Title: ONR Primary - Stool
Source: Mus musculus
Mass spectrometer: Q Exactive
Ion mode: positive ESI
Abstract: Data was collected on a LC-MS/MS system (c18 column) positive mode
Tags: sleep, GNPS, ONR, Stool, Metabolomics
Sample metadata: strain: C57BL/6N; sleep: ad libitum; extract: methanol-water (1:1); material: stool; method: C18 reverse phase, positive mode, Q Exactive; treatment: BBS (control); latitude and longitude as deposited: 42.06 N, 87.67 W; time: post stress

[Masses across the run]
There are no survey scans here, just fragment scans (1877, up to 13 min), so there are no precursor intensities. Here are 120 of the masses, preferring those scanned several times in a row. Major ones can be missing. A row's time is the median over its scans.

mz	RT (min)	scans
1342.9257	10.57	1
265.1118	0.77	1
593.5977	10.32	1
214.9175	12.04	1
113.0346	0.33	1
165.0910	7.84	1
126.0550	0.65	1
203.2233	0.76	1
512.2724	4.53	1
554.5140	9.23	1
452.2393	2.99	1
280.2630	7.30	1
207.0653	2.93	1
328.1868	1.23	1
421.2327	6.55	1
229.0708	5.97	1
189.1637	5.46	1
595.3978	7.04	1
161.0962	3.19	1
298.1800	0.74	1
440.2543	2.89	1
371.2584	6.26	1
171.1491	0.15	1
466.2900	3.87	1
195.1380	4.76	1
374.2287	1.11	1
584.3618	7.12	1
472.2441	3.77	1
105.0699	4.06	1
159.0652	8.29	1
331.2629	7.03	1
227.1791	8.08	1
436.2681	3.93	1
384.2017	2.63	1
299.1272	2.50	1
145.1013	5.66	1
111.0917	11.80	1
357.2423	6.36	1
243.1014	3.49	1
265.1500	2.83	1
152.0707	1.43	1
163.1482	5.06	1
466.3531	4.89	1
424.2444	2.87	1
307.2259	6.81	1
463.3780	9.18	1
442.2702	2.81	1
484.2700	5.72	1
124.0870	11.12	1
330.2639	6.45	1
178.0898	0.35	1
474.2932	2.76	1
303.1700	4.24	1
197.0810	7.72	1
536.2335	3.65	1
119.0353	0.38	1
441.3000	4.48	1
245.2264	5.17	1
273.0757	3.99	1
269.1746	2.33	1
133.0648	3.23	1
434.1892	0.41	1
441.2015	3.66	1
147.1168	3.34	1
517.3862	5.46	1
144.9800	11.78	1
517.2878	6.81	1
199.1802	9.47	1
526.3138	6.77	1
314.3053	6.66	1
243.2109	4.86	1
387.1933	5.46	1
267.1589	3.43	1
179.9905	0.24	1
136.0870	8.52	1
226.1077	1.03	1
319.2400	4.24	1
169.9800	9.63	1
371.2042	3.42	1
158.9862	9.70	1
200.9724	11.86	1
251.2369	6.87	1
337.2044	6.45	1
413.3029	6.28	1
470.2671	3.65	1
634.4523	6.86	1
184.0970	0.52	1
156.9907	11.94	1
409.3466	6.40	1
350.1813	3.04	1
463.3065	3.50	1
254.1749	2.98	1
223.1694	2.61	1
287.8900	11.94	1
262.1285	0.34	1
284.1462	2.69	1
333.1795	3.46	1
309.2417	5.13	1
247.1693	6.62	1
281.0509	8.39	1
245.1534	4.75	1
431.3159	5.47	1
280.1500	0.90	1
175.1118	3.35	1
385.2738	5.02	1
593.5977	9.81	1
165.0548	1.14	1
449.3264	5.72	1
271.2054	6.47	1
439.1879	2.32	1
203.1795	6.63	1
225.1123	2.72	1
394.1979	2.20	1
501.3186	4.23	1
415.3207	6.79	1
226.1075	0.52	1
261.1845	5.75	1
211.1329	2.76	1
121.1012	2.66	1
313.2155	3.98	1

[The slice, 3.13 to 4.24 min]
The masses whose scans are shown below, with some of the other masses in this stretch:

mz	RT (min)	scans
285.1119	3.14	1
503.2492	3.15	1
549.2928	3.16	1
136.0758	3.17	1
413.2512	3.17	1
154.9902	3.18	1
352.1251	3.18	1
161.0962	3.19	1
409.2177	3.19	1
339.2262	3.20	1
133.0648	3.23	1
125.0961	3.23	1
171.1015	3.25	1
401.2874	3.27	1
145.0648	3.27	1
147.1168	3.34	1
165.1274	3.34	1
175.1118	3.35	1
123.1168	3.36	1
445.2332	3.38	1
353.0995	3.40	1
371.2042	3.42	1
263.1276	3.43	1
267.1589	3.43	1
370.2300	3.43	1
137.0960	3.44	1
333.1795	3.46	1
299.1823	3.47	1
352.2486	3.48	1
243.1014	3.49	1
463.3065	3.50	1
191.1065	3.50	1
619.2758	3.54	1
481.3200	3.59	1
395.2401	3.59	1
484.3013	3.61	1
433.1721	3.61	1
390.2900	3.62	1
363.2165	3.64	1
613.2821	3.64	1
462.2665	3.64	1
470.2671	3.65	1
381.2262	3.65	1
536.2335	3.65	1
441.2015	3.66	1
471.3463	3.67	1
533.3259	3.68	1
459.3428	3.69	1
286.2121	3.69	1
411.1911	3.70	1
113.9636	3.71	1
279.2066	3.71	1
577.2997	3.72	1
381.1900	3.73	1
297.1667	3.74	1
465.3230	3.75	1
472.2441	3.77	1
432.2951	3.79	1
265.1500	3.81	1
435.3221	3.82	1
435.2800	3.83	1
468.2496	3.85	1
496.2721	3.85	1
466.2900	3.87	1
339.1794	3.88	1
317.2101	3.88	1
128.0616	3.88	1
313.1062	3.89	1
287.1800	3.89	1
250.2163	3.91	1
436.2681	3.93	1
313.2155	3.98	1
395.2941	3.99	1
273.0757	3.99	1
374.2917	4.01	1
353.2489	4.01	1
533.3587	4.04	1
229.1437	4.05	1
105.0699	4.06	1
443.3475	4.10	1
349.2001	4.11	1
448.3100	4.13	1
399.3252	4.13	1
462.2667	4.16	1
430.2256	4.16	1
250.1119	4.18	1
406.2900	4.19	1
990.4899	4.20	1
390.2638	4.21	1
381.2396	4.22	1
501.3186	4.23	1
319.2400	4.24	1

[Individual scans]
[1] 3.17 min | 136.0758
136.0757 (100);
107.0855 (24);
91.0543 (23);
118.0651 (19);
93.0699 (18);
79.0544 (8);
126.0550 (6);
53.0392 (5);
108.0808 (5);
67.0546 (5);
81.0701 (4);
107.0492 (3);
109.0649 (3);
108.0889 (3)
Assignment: Ion formula C8H10NO+; adduct and structure open. (p = 1.00).
Peak formulas, by exact mass:
  m/z 53.0392 C4H5+ (C4H5NO lost)
  m/z 67.0546 C5H7+ (C3H3NO lost)
  m/z 79.0544 C6H7+ (C2H3NO lost)
  m/z 81.0701 C6H9+ (C2HNO lost)
  m/z 91.0543 C7H7+ (CH3NO lost)
  m/z 93.0699 C7H9+ (HNCO lost)
  m/z 107.0492 C7H7O+ (CH3N lost)
  m/z 108.0808 C7H10N+ (CO lost)
  m/z 109.0649 C7H9O+ (HCN lost)
  m/z 118.0651 C8H8N+ (H2O lost)
  m/z 136.0757 C8H10NO+ precursor

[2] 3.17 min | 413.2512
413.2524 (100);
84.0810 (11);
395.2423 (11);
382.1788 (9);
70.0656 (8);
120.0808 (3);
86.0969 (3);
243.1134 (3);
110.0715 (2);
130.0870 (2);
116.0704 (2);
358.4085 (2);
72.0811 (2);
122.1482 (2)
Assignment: By mass alone: 130.0870 C6H12NO2+, 120.0808 C8H10N+, 116.0704 C5H10NO2+, 110.0715 C5H8N3+, 86.0969 C5H12N+, 84.0810 C5H10N+, 72.0811 C4H10N+, 70.0656 C4H8N+. Possible markers: 120.0808 (phenylalanine immonium), 110.0715 (histidine immonium), 86.0969 (leucine or isoleucine immonium). Formula: undetermined. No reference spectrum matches.

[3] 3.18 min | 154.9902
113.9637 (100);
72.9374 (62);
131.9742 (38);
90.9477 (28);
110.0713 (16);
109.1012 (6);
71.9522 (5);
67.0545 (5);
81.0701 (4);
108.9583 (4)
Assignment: Reads as inorganic or metal-containing ion. (p = 0.80)

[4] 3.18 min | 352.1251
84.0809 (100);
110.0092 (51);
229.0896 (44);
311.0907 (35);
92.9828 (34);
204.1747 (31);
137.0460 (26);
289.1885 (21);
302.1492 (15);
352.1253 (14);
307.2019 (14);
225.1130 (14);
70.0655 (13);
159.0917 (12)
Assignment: By mass alone: 159.0917 C10H11N2+, 137.0460 C5H5N4O+, 84.0809 C5H10N+, 70.0655 C4H8N+. Possible markers: 84.0809 (lysine or pipecolate immonium). Formula: undetermined. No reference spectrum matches.

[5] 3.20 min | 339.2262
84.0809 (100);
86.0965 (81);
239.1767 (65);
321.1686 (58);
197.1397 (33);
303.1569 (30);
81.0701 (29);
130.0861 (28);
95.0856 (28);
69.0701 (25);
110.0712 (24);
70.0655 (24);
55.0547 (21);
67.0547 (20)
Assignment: By mass alone: 130.0861 C6H12NO2+, 110.0712 C5H8N3+, 95.0856 C7H11+, 86.0965 C5H12N+, 84.0809 C5H10N+, 81.0701 C6H9+, 70.0655 C4H8N+, 69.0701 C5H9+, 67.0547 C5H7+, 55.0547 C4H7+. Possible markers: 110.0712 (histidine immonium), 86.0965 (leucine or isoleucine immonium), 84.0809 (lysine or pipecolate immonium). Formula: undetermined. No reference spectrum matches.

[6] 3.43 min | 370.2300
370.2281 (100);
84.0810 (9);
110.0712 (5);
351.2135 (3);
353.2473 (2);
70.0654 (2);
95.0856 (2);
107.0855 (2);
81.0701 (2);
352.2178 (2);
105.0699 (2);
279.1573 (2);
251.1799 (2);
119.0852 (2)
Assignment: Level 4: C22H28FN3O | [M+H]+.
Peak formulas, by exact mass:
  m/z 70.0654 C4H8N+
  m/z 81.0701 C6H9+
  m/z 84.0810 C5H10N+
  m/z 95.0856 C7H11+
  m/z 105.0699 C8H9+
  m/z 107.0855 C8H11+
  m/z 110.0712 C5H8N3+
  m/z 119.0852 C9H11+
  m/z 352.2178 C22H27FN3+ (H2O lost)
  m/z 370.2281 C22H29FN3O+ precursor

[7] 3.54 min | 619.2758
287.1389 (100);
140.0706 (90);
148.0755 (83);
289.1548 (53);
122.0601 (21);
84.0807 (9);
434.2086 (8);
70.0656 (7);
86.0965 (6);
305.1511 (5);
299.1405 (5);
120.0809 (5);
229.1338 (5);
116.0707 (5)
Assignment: Ion C33H39N4O8+, likely [M+H]+ of C33H38N4O8; structure open. (p = 0.91).
Peak formulas, by exact mass:
  m/z 70.0656 C4H8N+
  m/z 84.0807 C5H10N+
  m/z 86.0965 C5H12N+
  m/z 116.0707 C5H10NO2+
  m/z 120.0809 C8H10N+
  m/z 122.0601 C7H8NO+
  m/z 140.0706 C7H10NO2+
  m/z 148.0755 C9H10NO+
  m/z 229.1338 C14H17N2O+
  m/z 287.1389 C16H19N2O3+
  m/z 289.1548 C16H21N2O3+
  m/z 299.1405 C17H19N2O3+
  m/z 434.2086 C25H28N3O4+
Possible structures for C33H38N4O8 [M+H]+ (probability):
  C=CC1=C(C)C(Cc2[nH]c(C3c4[nH]c(CC5NC(=O)C(C)=C5CCO)c(C)c4C(=O)C3C(=O)O)c(CCC(=O)O)c2C)NC1=O (in silico): 0.19
  other: 0.81

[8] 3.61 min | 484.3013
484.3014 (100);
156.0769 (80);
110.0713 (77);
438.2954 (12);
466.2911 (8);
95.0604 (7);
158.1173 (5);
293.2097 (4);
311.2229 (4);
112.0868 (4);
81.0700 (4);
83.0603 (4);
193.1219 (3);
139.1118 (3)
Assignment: Ion C24H42N3O7+, likely [M+H]+ of C24H41N3O7; structure open. A better scan would help confirm this. (p = 0.72).
Peak formulas, by exact mass:
  m/z 81.0700 C6H9+
  m/z 83.0603 C4H7N2+
  m/z 95.0604 C5H7N2+
  m/z 110.0713 C5H8N3+
  m/z 112.0868 C5H10N3+
  m/z 156.0769 C6H10N3O2+
  m/z 158.1173 C8H16NO2+
  m/z 311.2229 C18H31O4+
  m/z 438.2954 C23H40N3O5+ (CH2O2 lost)
  m/z 466.2911 C24H40N3O6+ (H2O lost)
  m/z 484.3014 C24H42N3O7+ precursor

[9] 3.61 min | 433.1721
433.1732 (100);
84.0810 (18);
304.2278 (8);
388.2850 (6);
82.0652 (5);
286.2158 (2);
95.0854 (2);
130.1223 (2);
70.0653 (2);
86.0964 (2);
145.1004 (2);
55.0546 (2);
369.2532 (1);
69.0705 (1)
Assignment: Tentative composition C23H26N2NaO5+. A better scan would help confirm this. (p = 0.68).
Peak formulas, by exact mass:
  m/z 55.0546 C4H7+
  m/z 69.0705 C5H9+
  m/z 70.0653 C4H8N+
  m/z 82.0652 C5H8N+
  m/z 84.0810 C5H10N+
  m/z 86.0964 C5H12N+
  m/z 95.0854 C7H11+
  m/z 130.1223 C7H16NO+
  m/z 145.1004 C11H13+
  m/z 433.1732 C23H26N2NaO5+ precursor

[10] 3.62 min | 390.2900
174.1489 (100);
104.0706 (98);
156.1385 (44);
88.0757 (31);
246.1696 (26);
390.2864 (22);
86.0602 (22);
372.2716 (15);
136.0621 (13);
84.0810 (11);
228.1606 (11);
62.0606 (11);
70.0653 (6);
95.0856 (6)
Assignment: By mass alone: 174.1489 C9H20NO2+, 156.1385 C9H18NO+, 136.0621 C5H6N5+, 104.0706 C4H10NO2+, 95.0856 C7H11+, 88.0757 C4H10NO+, 86.0602 C4H8NO+, 84.0810 C5H10N+, 70.0653 C4H8N+, 62.0606 C2H8NO+. Formula: undetermined. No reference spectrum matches.

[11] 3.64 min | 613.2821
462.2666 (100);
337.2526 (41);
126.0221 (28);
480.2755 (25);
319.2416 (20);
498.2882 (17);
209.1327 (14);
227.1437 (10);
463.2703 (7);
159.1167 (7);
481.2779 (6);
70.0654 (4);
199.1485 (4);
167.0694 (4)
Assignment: Tentatively 3-Sulfocholyltaurine, CC(CCC(=O)NCCS(=O)(=O)O)C1CCC2C3C(O)CC4CC(OS(=O)(=O)O)CCC4(C)C3CC(O)C12C or a related isomer (C26H45NO10S2, [M+NH4]+). (p = 0.52).
Peak formulas, by exact mass:
  m/z 70.0654 C4H8N+
  m/z 126.0221 C2H8NO3S+
  m/z 159.1167 C12H15+
  m/z 199.1485 C15H19+
  m/z 227.1437 C16H19O+
Possible structures for C26H45NO10S2 [M+NH4]+ (probability):
  3-Sulfocholyltaurine, CC(CCC(=O)NCCS(=O)(=O)O)C1CCC2C3C(O)CC4CC(OS(=O)(=O)O)CCC4(C)C3CC(O)C12C: 0.28
  CC(CCC(=O)NCCS(=O)(=O)O)C1CCC2C3C(OS(=O)(=O)O)CC4CC(O)CCC4(C)C3CC(O)C12C: 0.14
  CC(CCC(=O)NCCS(=O)(=O)O)C1CCC2C3C(O)CC4CC(O)CCC4(C)C3CC(OS(=O)(=O)O)C12C (in silico): 0.03
  other: 0.55

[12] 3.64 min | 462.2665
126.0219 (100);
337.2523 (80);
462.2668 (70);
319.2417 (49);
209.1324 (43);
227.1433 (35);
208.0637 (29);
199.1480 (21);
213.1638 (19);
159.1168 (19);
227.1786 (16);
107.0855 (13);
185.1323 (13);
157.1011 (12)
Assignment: Tentative composition C26H40NO4S+. May be an in-source fragment. (p = 0.64).
Peak formulas, by exact mass:
  m/z 107.0855 C8H11+
  m/z 126.0219 C2H8NO3S+
  m/z 157.1011 C12H13+
  m/z 159.1168 C12H15+
  m/z 185.1323 C14H17+
  m/z 199.1480 C15H19+
  m/z 208.0637 C7H14NO4S+
  m/z 209.1324 C16H17+
  m/z 213.1638 C16H21+
  m/z 227.1433 C16H19O+
  m/z 227.1786 C17H23+
  m/z 319.2417 C24H31+
  m/z 337.2523 C24H33O+
  m/z 462.2668 C26H40NO4S+ precursor

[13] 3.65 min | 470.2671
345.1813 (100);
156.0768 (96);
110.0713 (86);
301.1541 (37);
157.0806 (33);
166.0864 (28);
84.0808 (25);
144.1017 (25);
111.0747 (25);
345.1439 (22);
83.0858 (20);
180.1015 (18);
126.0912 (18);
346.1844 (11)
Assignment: By mass alone: 156.0768 C6H10N3O2+, 144.1017 C7H14NO2+, 126.0912 C7H12NO+, 110.0713 C5H8N3+, 84.0808 C5H10N+, 83.0858 C6H11+. Possible markers: 110.0713 (histidine immonium), 84.0808 (lysine or pipecolate immonium). Formula: undetermined. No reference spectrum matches.

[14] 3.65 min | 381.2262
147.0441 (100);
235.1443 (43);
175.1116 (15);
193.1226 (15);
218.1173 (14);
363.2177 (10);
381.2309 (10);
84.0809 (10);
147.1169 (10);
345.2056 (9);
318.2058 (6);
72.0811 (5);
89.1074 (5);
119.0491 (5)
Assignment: Tentative composition C21H33O6+. A better scan would help confirm this. (p = 0.89).
Peak formulas, by exact mass:
  m/z 119.0491 C8H7O+
  m/z 147.0441 C9H7O2+
  m/z 147.1169 C11H15+
  m/z 175.1116 C12H15O+
  m/z 193.1226 C12H17O2+
  m/z 345.2056 C21H29O4+ (2 H2O lost)
  m/z 363.2177 C21H31O5+ (H2O lost)
  m/z 381.2309 C21H33O6+ precursor

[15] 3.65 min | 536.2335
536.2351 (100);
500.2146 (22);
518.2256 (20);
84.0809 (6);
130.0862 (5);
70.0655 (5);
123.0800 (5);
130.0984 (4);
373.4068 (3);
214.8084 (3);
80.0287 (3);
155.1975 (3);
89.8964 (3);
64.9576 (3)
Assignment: Tentative composition C24H34N5O9+. A better scan would help confirm this. (p = 0.74).
Peak formulas, by exact mass:
  m/z 70.0655 C4H8N+
  m/z 84.0809 C5H10N+
  m/z 123.0800 C8H11O+
  m/z 130.0862 C6H12NO2+
  m/z 130.0984 C5H12N3O+
  m/z 500.2146 C24H30N5O7+ (2 H2O lost)
  m/z 518.2256 C24H32N5O8+ (H2O lost)
  m/z 536.2351 C24H34N5O9+ precursor

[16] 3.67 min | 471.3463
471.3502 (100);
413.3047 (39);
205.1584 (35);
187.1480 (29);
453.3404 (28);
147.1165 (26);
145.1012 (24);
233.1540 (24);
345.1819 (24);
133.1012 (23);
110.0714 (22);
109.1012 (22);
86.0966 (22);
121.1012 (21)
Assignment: By mass alone: 147.1165 C11H15+, 145.1012 C11H13+, 133.1012 C10H13+, 121.1012 C9H13+, 110.0714 C5H8N3+, 109.1012 C8H13+, 86.0966 C5H12N+. Possible markers: 110.0714 (histidine immonium), 86.0966 (leucine or isoleucine immonium). Formula: undetermined. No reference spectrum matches.

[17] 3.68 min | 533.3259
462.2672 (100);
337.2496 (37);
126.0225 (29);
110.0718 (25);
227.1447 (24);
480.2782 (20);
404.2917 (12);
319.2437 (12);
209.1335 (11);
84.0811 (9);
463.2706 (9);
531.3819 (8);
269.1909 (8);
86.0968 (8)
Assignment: Formula C26H45NO7S, ion [M+NH4]+. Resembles Taurocholic acid (C1C2C(C(O)CC3CC(O)CCC32C)C2CCC(C(C)CCC(O)=NCCS(=O)(=O)O)C2(C)C1O) but not peak for peak; possibly an isomer.
Peak formulas, by exact mass:
  m/z 126.0225 C2H8NO3S+
  m/z 209.1335 C16H17+
  m/z 462.2672 C26H40NO4S+
  m/z 480.2782 C26H42NO5S+ (2 H2O + NH3 lost)

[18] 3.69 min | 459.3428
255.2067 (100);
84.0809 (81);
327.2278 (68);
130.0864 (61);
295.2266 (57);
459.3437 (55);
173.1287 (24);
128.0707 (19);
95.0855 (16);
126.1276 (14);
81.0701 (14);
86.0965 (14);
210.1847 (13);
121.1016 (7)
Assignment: Ion C24H47N2O6+, likely [M+H]+ of C24H46N2O6; structure open. (p = 0.74).
Peak formulas, by exact mass:
  m/z 81.0701 C6H9+
  m/z 84.0809 C5H10N+
  m/z 86.0965 C5H12N+
  m/z 95.0855 C7H11+
  m/z 121.1016 C9H13+
  m/z 126.1276 C8H16N+
  m/z 128.0707 C6H10NO2+
  m/z 130.0864 C6H12NO2+
  m/z 173.1287 C8H17N2O2+
  m/z 210.1847 C13H24NO+
  m/z 255.2067 C14H27N2O2+
  m/z 295.2266 C18H31O3+
  m/z 327.2278 C17H31N2O4+
  m/z 459.3437 C24H47N2O6+ precursor

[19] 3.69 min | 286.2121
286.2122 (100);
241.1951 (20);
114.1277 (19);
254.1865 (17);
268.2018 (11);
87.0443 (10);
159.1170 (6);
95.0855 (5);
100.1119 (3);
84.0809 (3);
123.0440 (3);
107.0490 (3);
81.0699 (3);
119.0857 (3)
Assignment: Tentative composition C14H28N3O3+. This spectrum alone may not be enough to confirm it. (p = 0.56).
Peak formulas, by exact mass:
  m/z 81.0699 C6H9+
  m/z 84.0809 C5H10N+
  m/z 87.0443 C4H7O2+
  m/z 95.0855 C7H11+
  m/z 100.1119 C6H14N+
  m/z 107.0490 C7H7O+
  m/z 114.1277 C7H16N+
  m/z 119.0857 C9H11+
  m/z 123.0440 C7H7O2+
  m/z 159.1170 C12H15+
  m/z 254.1865 C13H24N3O2+ (CH4O lost)
  m/z 268.2018 C14H26N3O2+ (H2O lost)
  m/z 286.2122 C14H28N3O3+ precursor

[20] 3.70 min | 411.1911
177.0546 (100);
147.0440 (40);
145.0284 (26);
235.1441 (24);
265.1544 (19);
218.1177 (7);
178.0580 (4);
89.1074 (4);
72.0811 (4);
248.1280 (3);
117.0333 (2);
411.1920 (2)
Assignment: [M+H]+ of C23H26N2O5, probably COc1cc(C=CC(=O)NCCCCNC(=O)C=Cc2ccc(O)cc2)ccc1O. (p = 0.71).
Peak formulas, by exact mass:
  m/z 145.0284 C9H5O2+
  m/z 147.0440 C9H7O2+ coumaroyl acylium
  m/z 177.0546 C10H9O3+ feruloyl acylium
  m/z 218.1177 C13H16NO2+
  m/z 235.1441 C13H19N2O2+
  m/z 265.1544 C14H21N2O3+
  m/z 411.1920 C23H27N2O5+ precursor
Possible structures for C23H26N2O5 [M+H]+ (probability):
  COc1cc(C=CC(=O)NCCCCNC(=O)C=Cc2ccc(O)cc2)ccc1O: 0.71
  Coumaroyl feruloylputrescine, COc1cc(C=CC(=O)N(CCCCN)C(=O)C=Cc2ccc(O)cc2)ccc1O: 0.04
  other: 0.25

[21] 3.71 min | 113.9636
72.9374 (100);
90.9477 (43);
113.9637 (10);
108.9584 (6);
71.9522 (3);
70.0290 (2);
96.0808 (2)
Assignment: Probably not a sample metabolite as such: iron adduct ion, FeC2H4NO+. (p = 0.97)

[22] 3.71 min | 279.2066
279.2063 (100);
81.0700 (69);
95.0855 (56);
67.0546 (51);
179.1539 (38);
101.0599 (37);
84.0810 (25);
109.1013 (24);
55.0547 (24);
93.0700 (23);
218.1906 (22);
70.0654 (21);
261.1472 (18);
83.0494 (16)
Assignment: Candidate ion formulas, none certain: C16H27N2O2+ 0.62. If right, neutral C16H26N2O2, [M+H]+. Under C16H27N2O2+: fragment formulas: 218.1906 C15H24N+, 179.1539 C11H19N2+, 109.1013 C8H13+, 101.0599 C5H9O2+, 95.0855 C7H11+, 93.0700 C7H9+, 84.0810 C5H10N+, 83.0494 C5H7O+, 81.0700 C6H9+, 70.0654 C4H8N+, 67.0546 C5H7+, 55.0547 C4H7+. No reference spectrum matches.

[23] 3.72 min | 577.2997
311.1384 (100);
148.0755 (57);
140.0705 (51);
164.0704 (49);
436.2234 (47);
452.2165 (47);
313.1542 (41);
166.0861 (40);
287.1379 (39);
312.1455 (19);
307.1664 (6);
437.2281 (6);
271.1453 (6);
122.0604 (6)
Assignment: Tentative composition C32H41N4O6+. (p = 0.58).
Peak formulas, by exact mass:
  m/z 122.0604 C7H8NO+
  m/z 140.0705 C7H10NO2+
  m/z 148.0755 C9H10NO+
  m/z 164.0704 C9H10NO2+
  m/z 166.0861 C9H12NO2+
  m/z 271.1453 C16H19N2O2+
  m/z 307.1664 C16H23N2O4+
  m/z 311.1384 C18H19N2O3+
  m/z 312.1455 C15H22NO6+
  m/z 313.1542 C18H21N2O3+
  m/z 436.2234 C25H30N3O4+
  m/z 452.2165 C25H30N3O5+

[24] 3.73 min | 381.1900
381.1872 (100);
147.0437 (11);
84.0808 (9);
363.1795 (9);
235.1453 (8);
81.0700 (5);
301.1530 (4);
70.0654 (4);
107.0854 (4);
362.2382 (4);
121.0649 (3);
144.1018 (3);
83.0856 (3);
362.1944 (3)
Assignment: Neutral losses: H2O to 363.1795. By mass alone: 144.1018 C7H14NO2+, 121.0649 C8H9O+, 107.0854 C8H11+, 84.0808 C5H10N+, 83.0856 C6H11+, 81.0700 C6H9+, 70.0654 C4H8N+. Possible markers: 84.0808 (lysine or pipecolate immonium), 70.0654 (proline immonium). Formula: undetermined. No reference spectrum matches.

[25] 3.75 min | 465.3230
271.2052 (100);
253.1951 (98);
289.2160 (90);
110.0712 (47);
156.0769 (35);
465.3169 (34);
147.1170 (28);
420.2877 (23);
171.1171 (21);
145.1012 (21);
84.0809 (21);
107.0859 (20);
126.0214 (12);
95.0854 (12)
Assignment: By mass alone: 171.1171 C13H15+, 156.0769 C6H10N3O2+, 147.1170 C11H15+, 145.1012 C11H13+, 110.0712 C5H8N3+, 107.0859 C8H11+, 95.0854 C7H11+, 84.0809 C5H10N+. Possible markers: 110.0712 (histidine immonium), 84.0809 (lysine or pipecolate immonium). Candidate ion formulas, none certain: C28H41N4O2+ 0.17. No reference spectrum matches.

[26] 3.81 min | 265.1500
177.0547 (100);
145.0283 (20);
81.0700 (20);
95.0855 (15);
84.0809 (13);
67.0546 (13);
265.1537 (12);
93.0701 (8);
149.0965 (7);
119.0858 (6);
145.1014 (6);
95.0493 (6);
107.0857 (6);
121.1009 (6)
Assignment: By mass alone: 121.1009 C9H13+, 84.0809 C5H10N+. Formula: undetermined. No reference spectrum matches.

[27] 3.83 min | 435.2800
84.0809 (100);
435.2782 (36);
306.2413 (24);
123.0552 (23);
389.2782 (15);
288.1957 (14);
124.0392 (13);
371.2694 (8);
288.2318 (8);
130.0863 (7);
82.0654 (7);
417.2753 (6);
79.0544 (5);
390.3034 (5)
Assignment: By mass alone: 130.0863 C6H12NO2+, 124.0392 C6H6NO2+, 123.0552 C6H7N2O+, 84.0809 C5H10N+, 82.0654 C5H8N+. Possible markers: 84.0809 (lysine or pipecolate immonium). Formula: undetermined. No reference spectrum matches.

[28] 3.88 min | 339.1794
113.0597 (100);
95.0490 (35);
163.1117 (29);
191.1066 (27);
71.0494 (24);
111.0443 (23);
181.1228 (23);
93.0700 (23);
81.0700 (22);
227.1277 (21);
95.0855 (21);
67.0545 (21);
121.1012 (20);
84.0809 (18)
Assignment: By mass alone: 163.1117 C11H15O+, 121.1012 C9H13+, 113.0597 C6H9O2+, 111.0443 C6H7O2+, 95.0855 C7H11+, 95.0490 C6H7O+, 93.0700 C7H9+, 84.0809 C5H10N+, 81.0700 C6H9+, 71.0494 C4H7O+, 67.0545 C5H7+. Possible markers: 84.0809 (lysine or pipecolate immonium). Formula: undetermined. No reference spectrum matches.

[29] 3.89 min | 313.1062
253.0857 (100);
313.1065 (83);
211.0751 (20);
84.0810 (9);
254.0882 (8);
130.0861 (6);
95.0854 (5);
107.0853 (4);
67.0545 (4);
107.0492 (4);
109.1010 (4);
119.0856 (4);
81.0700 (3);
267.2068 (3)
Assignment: Level 4: C10H20N2O7S | [M+H]+.
Peak formulas, by exact mass:
  m/z 84.0810 C5H10N+
  m/z 95.0854 C7H11+
  m/z 107.0853 C8H11+
  m/z 130.0861 C6H12NO2+
  m/z 211.0751 C6H15N2O4S+
  m/z 253.0857 C8H17N2O5S+ (C2H4O2 lost)
  m/z 313.1065 C10H21N2O7S+ precursor

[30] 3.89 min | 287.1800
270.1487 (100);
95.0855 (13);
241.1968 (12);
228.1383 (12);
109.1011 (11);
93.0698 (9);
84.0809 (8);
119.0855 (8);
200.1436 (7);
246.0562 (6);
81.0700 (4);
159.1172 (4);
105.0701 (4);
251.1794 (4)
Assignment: By mass alone: 109.1011 C8H13+, 95.0855 C7H11+, 93.0698 C7H9+, 84.0809 C5H10N+. Formula: undetermined. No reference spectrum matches.

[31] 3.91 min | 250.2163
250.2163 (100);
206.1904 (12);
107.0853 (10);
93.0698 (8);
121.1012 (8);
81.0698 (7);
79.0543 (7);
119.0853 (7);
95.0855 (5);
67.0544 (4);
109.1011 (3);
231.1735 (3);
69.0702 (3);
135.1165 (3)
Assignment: Ion formula C16H28NO+; adduct and structure open. (p = 0.97).
Peak formulas, by exact mass:
  m/z 67.0544 C5H7+
  m/z 69.0702 C5H9+
  m/z 79.0543 C6H7+
  m/z 81.0698 C6H9+
  m/z 93.0698 C7H9+
  m/z 95.0855 C7H11+
  m/z 107.0853 C8H11+
  m/z 109.1011 C8H13+
  m/z 119.0853 C9H11+
  m/z 121.1012 C9H13+
  m/z 135.1165 C10H15+
  m/z 206.1904 C14H24N+ (C2H4O lost)
  m/z 250.2163 C16H28NO+ precursor

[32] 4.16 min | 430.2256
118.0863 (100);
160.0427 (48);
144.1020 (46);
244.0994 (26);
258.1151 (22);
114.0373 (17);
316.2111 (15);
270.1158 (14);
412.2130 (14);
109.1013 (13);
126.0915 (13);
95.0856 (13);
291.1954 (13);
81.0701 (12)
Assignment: Tentative composition C21H36NO6S+. (p = 0.50).
Peak formulas, by exact mass:
  m/z 81.0701 C6H9+
  m/z 95.0856 C7H11+
  m/z 109.1013 C8H13+
  m/z 114.0373 C5H8NS+
  m/z 118.0863 C5H12NO2+
  m/z 126.0915 C7H12NO+
  m/z 144.1020 C7H14NO2+
  m/z 160.0427 C6H10NO2S+
  m/z 244.0994 C11H18NO3S+
  m/z 258.1151 C12H20NO3S+
  m/z 270.1158 C13H20NO3S+
  m/z 291.1954 C18H27O3+
  m/z 316.2111 C16H30NO5+

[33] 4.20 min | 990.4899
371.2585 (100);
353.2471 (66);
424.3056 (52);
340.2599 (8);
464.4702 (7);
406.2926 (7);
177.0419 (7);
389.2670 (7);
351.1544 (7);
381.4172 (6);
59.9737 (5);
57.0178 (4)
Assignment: Ion formula C48H80NO16S2+; adduct and structure open. Another ion of the same compound would help confirm this. (p = 0.97).
Peak formulas, by exact mass:
  m/z 353.2471 C24H33O2+
  m/z 371.2585 C24H35O3+

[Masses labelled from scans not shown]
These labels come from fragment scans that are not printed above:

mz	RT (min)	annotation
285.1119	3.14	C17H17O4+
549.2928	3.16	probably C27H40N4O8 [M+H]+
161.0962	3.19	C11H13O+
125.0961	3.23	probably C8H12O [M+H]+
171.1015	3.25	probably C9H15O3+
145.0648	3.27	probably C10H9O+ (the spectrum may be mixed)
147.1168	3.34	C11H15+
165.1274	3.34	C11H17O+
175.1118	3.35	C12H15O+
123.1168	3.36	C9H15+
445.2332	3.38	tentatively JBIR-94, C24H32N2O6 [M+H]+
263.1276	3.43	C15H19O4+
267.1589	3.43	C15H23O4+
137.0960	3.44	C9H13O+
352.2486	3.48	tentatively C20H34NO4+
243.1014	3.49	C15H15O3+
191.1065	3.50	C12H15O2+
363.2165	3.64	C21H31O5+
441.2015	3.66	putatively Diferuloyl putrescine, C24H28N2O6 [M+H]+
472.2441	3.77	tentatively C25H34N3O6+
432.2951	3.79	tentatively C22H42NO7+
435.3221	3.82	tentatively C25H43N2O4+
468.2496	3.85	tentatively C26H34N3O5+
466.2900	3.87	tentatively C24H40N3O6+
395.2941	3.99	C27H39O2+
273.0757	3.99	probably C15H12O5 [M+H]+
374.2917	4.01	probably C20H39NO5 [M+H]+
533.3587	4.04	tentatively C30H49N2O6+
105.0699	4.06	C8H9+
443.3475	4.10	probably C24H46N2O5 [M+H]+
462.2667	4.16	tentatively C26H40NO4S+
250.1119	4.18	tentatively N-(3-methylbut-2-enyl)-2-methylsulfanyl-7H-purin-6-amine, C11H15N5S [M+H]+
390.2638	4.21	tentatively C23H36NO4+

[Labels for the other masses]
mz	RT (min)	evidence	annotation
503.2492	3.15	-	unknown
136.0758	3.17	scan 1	C8H10NO+
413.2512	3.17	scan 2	unknown
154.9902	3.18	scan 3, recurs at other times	probably an inorganic or metal-containing ion (perhaps background, or a peak's tail)
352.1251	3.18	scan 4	unknown
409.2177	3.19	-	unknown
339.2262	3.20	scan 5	unknown
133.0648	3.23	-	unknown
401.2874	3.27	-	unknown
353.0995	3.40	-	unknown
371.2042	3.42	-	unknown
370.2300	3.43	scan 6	probably C22H28FN3O [M+H]+
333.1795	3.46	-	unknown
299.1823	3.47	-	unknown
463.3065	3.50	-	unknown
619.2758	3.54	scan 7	probably C33H38N4O8 [M+H]+
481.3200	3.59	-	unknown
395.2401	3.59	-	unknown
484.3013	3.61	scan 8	probably C24H41N3O7 [M+H]+
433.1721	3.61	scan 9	tentatively C23H26N2NaO5+
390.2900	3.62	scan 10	unknown
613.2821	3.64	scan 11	tentatively 3-Sulfocholyltaurine or an isomer, C26H45NO10S2 [M+NH4]+
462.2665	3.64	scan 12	tentatively C26H40NO4S+
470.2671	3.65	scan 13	unknown
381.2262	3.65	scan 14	tentatively C21H33O6+
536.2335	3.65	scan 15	tentatively C24H34N5O9+
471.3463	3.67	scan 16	unknown
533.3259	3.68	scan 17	tentatively Taurocholic acid or an isomer, C26H45NO7S [M+NH4]+
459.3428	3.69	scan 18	probably C24H46N2O6 [M+H]+
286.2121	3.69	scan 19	tentatively C14H28N3O3+
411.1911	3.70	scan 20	likely COc1cc(C=CC(=O)NCCCCNC(=O)C=Cc2ccc(O)cc2)ccc1O, C23H26N2O5 [M+H]+
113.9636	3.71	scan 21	probably an iron adduct ion
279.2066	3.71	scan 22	unknown
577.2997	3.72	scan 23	tentatively C32H41N4O6+
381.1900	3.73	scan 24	unknown
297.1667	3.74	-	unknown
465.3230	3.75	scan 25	unknown
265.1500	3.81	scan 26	unknown
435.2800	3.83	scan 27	unknown
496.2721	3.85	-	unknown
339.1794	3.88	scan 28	unknown
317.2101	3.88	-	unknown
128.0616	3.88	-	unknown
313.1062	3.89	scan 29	probably C10H20N2O7S [M+H]+
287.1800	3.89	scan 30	unknown
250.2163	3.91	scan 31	C16H28NO+
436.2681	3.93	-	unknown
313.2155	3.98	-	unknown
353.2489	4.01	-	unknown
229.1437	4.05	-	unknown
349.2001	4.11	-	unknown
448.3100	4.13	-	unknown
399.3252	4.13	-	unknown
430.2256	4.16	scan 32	tentatively C21H36NO6S+
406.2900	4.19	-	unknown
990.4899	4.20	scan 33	probably C48H80NO16S2+
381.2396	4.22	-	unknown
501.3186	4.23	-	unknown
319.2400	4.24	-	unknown